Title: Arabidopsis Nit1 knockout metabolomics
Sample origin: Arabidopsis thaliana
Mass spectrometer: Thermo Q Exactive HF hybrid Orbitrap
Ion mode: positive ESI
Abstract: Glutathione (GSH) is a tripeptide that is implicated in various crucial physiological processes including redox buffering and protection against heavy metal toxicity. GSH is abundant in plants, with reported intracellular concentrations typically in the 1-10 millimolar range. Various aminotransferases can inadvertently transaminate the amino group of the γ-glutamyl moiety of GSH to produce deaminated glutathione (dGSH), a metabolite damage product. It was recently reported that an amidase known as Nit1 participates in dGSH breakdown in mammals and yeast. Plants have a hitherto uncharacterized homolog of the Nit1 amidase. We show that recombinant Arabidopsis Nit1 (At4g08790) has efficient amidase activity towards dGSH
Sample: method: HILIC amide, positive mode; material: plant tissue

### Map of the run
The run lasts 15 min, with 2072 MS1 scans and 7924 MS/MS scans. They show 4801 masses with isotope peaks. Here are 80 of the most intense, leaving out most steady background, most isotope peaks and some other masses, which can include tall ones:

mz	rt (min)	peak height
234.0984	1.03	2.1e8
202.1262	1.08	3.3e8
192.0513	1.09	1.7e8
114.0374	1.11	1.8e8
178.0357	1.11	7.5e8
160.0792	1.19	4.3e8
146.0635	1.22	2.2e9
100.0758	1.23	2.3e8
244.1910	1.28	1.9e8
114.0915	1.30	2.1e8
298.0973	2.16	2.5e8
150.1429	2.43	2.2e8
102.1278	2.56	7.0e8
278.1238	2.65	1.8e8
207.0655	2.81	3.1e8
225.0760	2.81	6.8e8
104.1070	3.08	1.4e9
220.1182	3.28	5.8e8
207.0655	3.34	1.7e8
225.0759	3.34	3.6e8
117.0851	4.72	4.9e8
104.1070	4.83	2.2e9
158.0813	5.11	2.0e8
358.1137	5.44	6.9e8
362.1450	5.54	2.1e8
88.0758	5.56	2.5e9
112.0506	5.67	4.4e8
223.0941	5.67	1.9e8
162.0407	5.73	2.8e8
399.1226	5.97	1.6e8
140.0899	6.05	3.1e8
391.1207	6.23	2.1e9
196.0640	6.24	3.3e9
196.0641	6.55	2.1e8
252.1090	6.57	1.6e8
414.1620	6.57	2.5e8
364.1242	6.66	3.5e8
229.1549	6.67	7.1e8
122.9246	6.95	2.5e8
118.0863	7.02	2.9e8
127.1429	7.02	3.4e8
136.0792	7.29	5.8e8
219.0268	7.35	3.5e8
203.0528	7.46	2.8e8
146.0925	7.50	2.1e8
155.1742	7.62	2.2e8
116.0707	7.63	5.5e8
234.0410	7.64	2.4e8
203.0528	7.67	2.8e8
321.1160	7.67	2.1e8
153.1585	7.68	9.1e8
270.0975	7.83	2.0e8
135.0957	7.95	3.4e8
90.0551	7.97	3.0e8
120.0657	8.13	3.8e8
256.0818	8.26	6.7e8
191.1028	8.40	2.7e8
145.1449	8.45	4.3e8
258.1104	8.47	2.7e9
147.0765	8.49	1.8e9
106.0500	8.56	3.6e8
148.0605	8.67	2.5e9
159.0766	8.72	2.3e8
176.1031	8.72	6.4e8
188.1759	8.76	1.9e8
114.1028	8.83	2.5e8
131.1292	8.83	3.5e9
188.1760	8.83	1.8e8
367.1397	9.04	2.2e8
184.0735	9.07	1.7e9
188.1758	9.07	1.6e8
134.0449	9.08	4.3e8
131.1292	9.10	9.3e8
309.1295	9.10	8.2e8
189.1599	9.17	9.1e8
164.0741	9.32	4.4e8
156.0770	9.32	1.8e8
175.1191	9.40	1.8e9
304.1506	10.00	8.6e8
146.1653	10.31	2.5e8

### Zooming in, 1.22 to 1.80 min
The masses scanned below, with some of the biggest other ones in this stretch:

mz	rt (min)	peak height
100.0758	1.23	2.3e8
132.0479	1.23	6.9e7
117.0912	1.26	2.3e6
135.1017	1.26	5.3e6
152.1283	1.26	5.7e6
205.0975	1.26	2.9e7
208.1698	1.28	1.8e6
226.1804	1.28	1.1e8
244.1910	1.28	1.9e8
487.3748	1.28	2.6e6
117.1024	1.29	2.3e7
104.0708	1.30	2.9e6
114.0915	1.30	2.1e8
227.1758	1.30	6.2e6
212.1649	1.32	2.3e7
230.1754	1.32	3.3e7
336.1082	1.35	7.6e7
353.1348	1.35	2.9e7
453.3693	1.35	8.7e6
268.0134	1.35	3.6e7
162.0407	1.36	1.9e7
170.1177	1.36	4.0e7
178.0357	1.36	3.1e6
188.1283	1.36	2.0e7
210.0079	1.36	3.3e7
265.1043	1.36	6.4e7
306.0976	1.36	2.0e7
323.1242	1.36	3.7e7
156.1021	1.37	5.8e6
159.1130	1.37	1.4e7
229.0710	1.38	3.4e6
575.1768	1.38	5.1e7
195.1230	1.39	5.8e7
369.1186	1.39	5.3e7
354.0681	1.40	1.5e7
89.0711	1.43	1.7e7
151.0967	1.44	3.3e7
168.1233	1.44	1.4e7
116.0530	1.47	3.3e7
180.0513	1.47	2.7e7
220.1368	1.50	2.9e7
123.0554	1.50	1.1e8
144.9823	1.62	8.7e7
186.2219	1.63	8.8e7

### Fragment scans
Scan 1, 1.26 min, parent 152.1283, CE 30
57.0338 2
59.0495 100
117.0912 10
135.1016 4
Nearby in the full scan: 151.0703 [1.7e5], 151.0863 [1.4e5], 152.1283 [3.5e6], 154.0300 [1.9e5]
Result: Ion C6H18NO3+, likely [M+NH4]+ of C6H14O3; structure open.
Chance of each structure for C6H14O3 [M+NH4]+:
poly(propylene glycol) macromolecule, CC(O)COC(C)CO (0.12)
1,1'-oxydi-2-propanol, CC(O)COCC(C)O (0.12)
3-(3-hydroxypropoxy)propan-1-ol, OCCCOCCCO (0.04)
something else (0.72)
Fragment ions:
117.0912 C6H13O2+ (loss of H2O + NH3)
59.0495 C3H7O+

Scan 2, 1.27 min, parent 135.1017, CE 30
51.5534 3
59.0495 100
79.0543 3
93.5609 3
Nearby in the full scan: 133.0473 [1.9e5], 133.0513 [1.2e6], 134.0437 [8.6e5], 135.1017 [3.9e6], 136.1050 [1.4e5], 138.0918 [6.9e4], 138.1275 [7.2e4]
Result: Appears at about the same time as scan 1, and together they fit one molecule, C6H14O3, as [M+NH4]+ there and [M+H]+ here. That would make the ion C6H15O3+.
Chance of each structure for C6H14O3 [M+H]+:
Diglyme, COCCOCCOC (0.14)
1,2,6-Hexanetriol, OCCCCC(O)CO (0.11)
poly(propylene glycol) macromolecule, CC(O)COC(C)CO (0.04)
something else (0.71)
Fragment ions:
59.0495 C3H7O+ (loss of C3H8O2)

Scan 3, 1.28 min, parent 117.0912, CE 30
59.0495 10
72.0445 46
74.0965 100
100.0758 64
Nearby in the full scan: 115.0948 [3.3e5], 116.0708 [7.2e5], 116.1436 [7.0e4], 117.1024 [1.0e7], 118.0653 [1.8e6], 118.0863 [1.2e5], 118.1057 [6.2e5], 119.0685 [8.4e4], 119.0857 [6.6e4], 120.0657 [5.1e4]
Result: Ion formula C6H13O2+; adduct and structure open. A better scan would help confirm this. Some main peaks are unassigned, so the spectrum may be mixed. The spectrum may be mixed.

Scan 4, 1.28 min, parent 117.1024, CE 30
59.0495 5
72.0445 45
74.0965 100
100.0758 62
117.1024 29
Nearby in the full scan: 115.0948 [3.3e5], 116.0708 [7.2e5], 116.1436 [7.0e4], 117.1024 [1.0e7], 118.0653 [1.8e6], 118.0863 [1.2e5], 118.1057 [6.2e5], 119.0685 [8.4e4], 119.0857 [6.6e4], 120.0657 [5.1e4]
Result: Likely 1,1-diethylurea, CCN(CC)C(N)=O (C5H12N2O, [M+H]+). Class: Organic carbonic acids and derivatives.
Chance of each structure for C5H12N2O [M+H]+:
1,1-diethylurea, CCN(CC)C(N)=O (0.75)
something else (0.25)
Fragment ions:
117.1024 C5H13N2O+ (precursor)
100.0758 C5H10NO+ (loss of NH3)
74.0965 C4H12N+ (loss of HNCO)
72.0445 C3H6NO+ (loss of C2H7N)
59.0495 C3H7O+ (loss of C2H6N2)

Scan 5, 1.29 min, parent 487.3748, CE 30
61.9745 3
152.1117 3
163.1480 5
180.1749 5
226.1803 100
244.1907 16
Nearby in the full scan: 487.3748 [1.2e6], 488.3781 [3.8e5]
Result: Ion formula C26H51N2O6+; adduct and structure open.
Fragment ions:
244.1907 C13H26NO3+
226.1803 C13H24NO2+
180.1749 C12H22N+
163.1480 C12H19+

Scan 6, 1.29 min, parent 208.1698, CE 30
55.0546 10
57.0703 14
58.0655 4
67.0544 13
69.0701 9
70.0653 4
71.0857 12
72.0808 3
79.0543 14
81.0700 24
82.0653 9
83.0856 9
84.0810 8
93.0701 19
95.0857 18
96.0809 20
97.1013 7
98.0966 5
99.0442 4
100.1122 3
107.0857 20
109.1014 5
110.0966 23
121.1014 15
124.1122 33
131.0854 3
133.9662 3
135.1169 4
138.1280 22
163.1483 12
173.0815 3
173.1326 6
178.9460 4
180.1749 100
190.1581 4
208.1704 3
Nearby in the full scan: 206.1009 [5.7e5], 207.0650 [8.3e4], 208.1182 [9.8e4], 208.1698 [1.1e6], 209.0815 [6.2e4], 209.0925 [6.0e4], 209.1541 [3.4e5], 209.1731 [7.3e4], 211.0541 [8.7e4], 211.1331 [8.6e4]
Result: Ion formula C13H22NO+; adduct and structure open.
Fragment ions:
208.1704 C13H22NO+ (precursor)
180.1749 C12H22N+ (loss of CO)
173.1326 C13H17+ (loss of H2O + NH3)
163.1483 C12H19+ (loss of CH3NO)
138.1280 C9H16N+ (loss of C4H6O)
124.1122 C8H14N+ (loss of C5H8O)
121.1014 C9H13+ (loss of C4H9NO)
110.0966 C7H12N+ (loss of C6H10O)
109.1014 C8H13+ (loss of C5H9NO)
107.0857 C8H11+
98.0966 C6H12N+
97.1013 C7H13+
96.0809 C6H10N+
95.0857 C7H11+
93.0701 C7H9+
84.0810 C5H10N+
83.0856 C6H11+
82.0653 C5H8N+
81.0700 C6H9+
79.0543 C6H7+
71.0857 C5H11+
69.0701 C5H9+
67.0544 C5H7+
57.0703 C4H9+
55.0546 C4H7+

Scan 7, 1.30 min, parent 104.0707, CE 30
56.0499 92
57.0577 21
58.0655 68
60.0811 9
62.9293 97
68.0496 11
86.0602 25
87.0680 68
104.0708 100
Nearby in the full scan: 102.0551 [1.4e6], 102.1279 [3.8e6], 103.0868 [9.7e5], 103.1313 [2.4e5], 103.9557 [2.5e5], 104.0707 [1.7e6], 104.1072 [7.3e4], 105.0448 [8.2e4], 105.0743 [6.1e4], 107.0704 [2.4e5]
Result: Ion C4H10NO2+, likely [M+H]+ of C4H9NO2; structure open.
Fragment ions:
104.0708 C4H10NO2+ (precursor)
86.0602 C4H8NO+ (loss of H2O)
68.0496 C4H6N+ (loss of 2 H2O)
60.0811 C3H10N+ (loss of CO2)
58.0655 C3H8N+ (loss of CH2O2)
56.0499 C3H6N+ (loss of CH4O2)

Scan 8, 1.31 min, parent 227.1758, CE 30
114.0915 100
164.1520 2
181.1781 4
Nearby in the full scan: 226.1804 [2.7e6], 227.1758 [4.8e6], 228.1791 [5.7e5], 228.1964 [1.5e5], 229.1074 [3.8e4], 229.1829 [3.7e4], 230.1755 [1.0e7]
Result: Ion formula C12H23N2O2+; adduct and structure open.
Fragment ions:
114.0915 C6H12NO+

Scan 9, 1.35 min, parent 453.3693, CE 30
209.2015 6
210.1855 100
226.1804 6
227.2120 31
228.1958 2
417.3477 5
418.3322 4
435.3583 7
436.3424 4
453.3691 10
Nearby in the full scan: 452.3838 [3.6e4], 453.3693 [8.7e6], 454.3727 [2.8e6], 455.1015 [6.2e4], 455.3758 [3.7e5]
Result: Ion formula probably C26H49N2O4+.
Fragment ions:
453.3691 C26H49N2O4+ (precursor)
436.3424 C26H46NO4+ (loss of NH3)
435.3583 C26H47N2O3+ (loss of H2O)
418.3322 C26H44NO3+ (loss of H2O + NH3)
417.3477 C26H45N2O2+ (loss of 2 H2O)
227.2120 C13H27N2O+
226.1804 C13H24NO2+
210.1855 C13H24NO+
209.2015 C13H25N2+

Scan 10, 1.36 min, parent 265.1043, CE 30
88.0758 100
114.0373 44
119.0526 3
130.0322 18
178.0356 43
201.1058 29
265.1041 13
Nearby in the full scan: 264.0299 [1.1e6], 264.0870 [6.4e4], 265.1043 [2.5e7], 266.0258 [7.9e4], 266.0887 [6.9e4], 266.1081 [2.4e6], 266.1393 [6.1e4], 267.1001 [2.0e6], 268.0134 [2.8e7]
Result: Ion C10H21N2O2S2+, likely [M+H]+ of C10H20N2O2S2; structure open.
Chance of each structure for C10H20N2O2S2 [M+H]+:
N-(4-methylsulfinylbutyl)morpholine-4-carbothioamide, CS(=O)CCCCNC(=S)N1CCOCC1 (0.19)
something else (0.81)
Fragment ions:
265.1041 C10H21N2O2S2+ (precursor)
201.1058 C9H17N2OS+ (loss of CH4OS)
178.0356 C6H12NOS2+ (loss of C4H9NO)
130.0322 C5H8NOS+
114.0373 C5H8NS+
88.0758 C4H10NO+

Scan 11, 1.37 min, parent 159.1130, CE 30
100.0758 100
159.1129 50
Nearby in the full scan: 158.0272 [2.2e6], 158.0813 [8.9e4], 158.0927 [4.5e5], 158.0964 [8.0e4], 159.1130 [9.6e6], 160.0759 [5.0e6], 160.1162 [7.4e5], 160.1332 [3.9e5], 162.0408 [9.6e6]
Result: Ion formula C7H15N2O2+; adduct and structure open.
Fragment ions:
159.1129 C7H15N2O2+ (precursor)
100.0758 C5H10NO+ (loss of C2H5NO)

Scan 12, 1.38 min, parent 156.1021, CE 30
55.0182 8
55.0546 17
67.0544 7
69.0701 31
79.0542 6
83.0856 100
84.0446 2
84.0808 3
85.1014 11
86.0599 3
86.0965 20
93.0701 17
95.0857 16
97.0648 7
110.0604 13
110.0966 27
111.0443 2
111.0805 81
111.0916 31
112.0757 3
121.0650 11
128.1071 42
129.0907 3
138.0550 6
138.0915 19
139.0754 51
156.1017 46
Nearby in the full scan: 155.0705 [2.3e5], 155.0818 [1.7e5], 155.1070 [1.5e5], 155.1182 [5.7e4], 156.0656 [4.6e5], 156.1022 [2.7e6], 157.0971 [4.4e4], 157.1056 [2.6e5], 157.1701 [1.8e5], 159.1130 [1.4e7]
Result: Ion formula C8H14NO2+; adduct and structure open.
Fragment ions:
156.1017 C8H14NO2+ (precursor)
139.0754 C8H11O2+ (loss of NH3)
138.0915 C8H12NO+ (loss of H2O)
128.1071 C7H14NO+ (loss of CO)
121.0650 C8H9O+ (loss of H2O + NH3)
111.0805 C7H11O+ (loss of CH3NO)
110.0966 C7H12N+ (loss of CH2O2)
110.0604 C6H8NO+ (loss of C2H6O)
97.0648 C6H9O+ (loss of C2H5NO)
95.0857 C7H11+ (loss of CH3NO2)
93.0701 C7H9+ (loss of CH5NO2)
86.0965 C5H12N+ (loss of C3H2O2)
85.1014 C6H13+ (loss of C2HNO2)
83.0856 C6H11+ (loss of C2H3NO2)
79.0542 C6H7+ (loss of C2H7NO2)
69.0701 C5H9+ (loss of C3H5NO2)
67.0544 C5H7+ (loss of C3H7NO2)
55.0546 C4H7+
55.0182 C3H3O+

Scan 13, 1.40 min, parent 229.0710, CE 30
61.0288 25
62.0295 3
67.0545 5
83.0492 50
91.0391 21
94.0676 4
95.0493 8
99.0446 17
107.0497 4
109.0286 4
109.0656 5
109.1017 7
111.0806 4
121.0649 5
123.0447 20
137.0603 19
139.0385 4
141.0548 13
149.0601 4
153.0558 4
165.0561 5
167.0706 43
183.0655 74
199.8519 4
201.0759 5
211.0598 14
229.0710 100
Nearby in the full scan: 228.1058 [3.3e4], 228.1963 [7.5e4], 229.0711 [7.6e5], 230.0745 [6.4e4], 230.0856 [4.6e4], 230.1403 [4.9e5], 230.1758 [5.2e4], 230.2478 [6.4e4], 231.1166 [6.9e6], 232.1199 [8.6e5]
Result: Ion formula C10H13O6+; adduct and structure open.
Fragment ions:
229.0710 C10H13O6+ (precursor)
211.0598 C10H11O5+ (loss of H2O)
201.0759 C9H13O5+ (loss of CO)
183.0655 C9H11O4+ (loss of CH2O2)
167.0706 C9H11O3+ (loss of CH2O3)
153.0558 C8H9O3+ (loss of C2H4O3)
149.0601 C9H9O2+ (loss of CH4O4)
141.0548 C7H9O3+ (loss of C3H4O3)
139.0385 C7H7O3+ (loss of C3H6O3)
137.0603 C8H9O2+ (loss of C2H4O4)
123.0447 C7H7O2+
121.0649 C8H9O+
111.0806 C7H11O+
109.0656 C7H9O+
109.0286 C6H5O2+
107.0497 C7H7O+
99.0446 C5H7O2+
95.0493 C6H7O+
91.0391 C3H7O3+
83.0492 C5H7O+
67.0545 C5H7+
61.0288 C2H5O2+

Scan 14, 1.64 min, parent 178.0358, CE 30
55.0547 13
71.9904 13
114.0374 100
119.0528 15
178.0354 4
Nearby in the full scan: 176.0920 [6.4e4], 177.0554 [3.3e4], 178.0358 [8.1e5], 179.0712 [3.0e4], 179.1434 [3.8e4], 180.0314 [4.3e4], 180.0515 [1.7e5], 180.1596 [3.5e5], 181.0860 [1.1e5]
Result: sulforaphane, C[S+]([O-])CCCCN=C=S or a close isomer (C6H11NOS2, [M+H]+). Class: Sulfoxides.
Chance of each structure for C6H11NOS2 [M+H]+:
sulforaphane, C[S+]([O-])CCCCN=C=S (0.46)
something else (0.54)
Fragment ions:
178.0354 C6H12NOS2+ (precursor)
119.0528 C5H11OS+ (loss of CHNS)
114.0374 C5H8NS+ (loss of CH4OS)
71.9904 C2H2NS+
55.0547 C4H7+

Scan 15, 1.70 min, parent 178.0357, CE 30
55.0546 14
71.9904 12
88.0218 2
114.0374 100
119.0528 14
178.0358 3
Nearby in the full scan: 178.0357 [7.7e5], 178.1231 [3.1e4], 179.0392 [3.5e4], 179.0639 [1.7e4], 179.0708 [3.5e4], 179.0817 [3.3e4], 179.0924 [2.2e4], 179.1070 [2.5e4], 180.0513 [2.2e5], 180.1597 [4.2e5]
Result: sulforaphane, C[S+]([O-])CCCCN=C=S or a close isomer (C6H11NOS2, [M+H]+). Class: Sulfoxides.
Chance of each structure for C6H11NOS2 [M+H]+:
sulforaphane, C[S+]([O-])CCCCN=C=S (0.46)
something else (0.54)
Fragment ions:
178.0358 C6H12NOS2+ (precursor)
119.0528 C5H11OS+ (loss of CHNS)
114.0374 C5H8NS+ (loss of CH4OS)
71.9904 C2H2NS+
55.0546 C4H7+

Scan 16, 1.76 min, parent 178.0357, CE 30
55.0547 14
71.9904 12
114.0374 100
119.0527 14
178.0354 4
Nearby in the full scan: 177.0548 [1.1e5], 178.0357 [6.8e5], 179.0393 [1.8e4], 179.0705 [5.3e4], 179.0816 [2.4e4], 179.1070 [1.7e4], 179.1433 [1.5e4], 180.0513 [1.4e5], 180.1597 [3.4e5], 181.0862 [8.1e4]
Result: sulforaphane, C[S+]([O-])CCCCN=C=S or a close isomer (C6H11NOS2, [M+H]+). Class: Sulfoxides.
Chance of each structure for C6H11NOS2 [M+H]+:
sulforaphane, C[S+]([O-])CCCCN=C=S (0.46)
something else (0.54)
Fragment ions:
178.0354 C6H12NOS2+ (precursor)
119.0527 C5H11OS+ (loss of CHNS)
114.0374 C5H8NS+ (loss of CH4OS)
71.9904 C2H2NS+
55.0547 C4H7+

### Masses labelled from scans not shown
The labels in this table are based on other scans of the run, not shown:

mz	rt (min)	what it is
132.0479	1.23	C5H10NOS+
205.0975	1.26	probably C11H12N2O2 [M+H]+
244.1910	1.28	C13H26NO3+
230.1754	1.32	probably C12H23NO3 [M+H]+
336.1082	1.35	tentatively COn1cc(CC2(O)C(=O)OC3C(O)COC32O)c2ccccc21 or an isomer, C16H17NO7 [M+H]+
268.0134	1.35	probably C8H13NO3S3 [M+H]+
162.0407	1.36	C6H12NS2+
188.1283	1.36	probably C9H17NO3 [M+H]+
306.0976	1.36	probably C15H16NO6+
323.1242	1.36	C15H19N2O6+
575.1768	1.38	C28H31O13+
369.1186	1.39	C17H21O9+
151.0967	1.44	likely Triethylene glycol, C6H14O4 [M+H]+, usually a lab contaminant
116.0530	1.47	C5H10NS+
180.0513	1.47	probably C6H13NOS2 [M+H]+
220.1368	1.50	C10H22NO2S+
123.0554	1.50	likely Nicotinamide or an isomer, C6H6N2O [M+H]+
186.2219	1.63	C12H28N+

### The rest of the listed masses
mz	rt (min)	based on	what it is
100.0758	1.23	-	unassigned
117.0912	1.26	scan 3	probably C6H13O2+ (the spectrum may be mixed)
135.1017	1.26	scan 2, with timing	probably [M+H]+ of the molecule that gives 152.1283 (C6H14O3)
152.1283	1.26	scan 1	probably C6H14O3 [M+NH4]+
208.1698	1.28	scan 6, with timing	probably [M+H-2H2O]+ of the molecule that gives 244.1910 (C13H25NO3)
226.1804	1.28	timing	probably [M+H-H2O]+ of the molecule that gives 244.1910 (C13H25NO3)
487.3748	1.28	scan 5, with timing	probably [2M+H]+ of the molecule that gives 244.1910 (C13H25NO3)
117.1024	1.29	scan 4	likely 1,1-diethylurea, C5H12N2O [M+H]+, usually a lab contaminant
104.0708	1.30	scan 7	probably C4H9NO2 [M+H]+
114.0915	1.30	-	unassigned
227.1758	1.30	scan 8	C12H23N2O2+
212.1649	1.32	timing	probably [M+H-H2O]+ of the molecule that gives 230.1754 (C12H23NO3)
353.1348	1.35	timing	probably [M+NH4]+ of the molecule that gives 336.1082 (tentatively COn1cc(CC2(O)C(=O)OC3C(O)COC32O)c2ccccc21 or an isomer)
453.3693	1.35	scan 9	tentatively C26H49N2O4+
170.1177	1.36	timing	probably [M+H-H2O]+ of the molecule that gives 188.1283 (C9H17NO3)
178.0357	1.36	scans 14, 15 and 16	sulforaphane or an isomer, C6H11NOS2 [M+H]+
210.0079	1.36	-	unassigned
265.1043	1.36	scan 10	probably C10H20N2O2S2 [M+H]+
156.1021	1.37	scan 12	C8H14NO2+
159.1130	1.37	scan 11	C7H15N2O2+
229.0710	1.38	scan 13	C10H13O6+
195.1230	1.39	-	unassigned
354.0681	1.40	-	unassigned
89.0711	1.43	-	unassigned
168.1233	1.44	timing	probably [M+NH4]+ of the molecule that gives 151.0967 (likely Triethylene glycol), usually a lab contaminant
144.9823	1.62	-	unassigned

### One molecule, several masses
- At 1.26 min, 2 masses probably come from one molecule, C6H14O3: 152.1283 [M+NH4]+ and 135.1017 [M+H]+.
- At 1.28 min, 4 masses probably come from one molecule, C13H25NO3: 244.1910 [M+H]+, 226.1804 [M+H-H2O]+, 208.1698 [M+H-2H2O]+ and 487.3748 [2M+H]+.
- At 1.32 min, 2 masses probably come from one molecule, C12H23NO3: 230.1754 [M+H]+ and 212.1649 [M+H-H2O]+.
- At 1.35 min, 2 masses probably come from one molecule, tentatively COn1cc(CC2(O)C(=O)OC3C(O)COC32O)c2ccccc21 or an isomer (C16H17NO7): 336.1082 [M+H]+ and 353.1348 [M+NH4]+.
- At 1.36 min, 2 masses probably come from one molecule, C9H17NO3: 188.1283 [M+H]+ and 170.1177 [M+H-H2O]+.
- At 1.44 min, 2 masses probably come from one molecule, likely Triethylene glycol (C6H14O4), usually a lab contaminant: 151.0967 [M+H]+ and 168.1233 [M+NH4]+.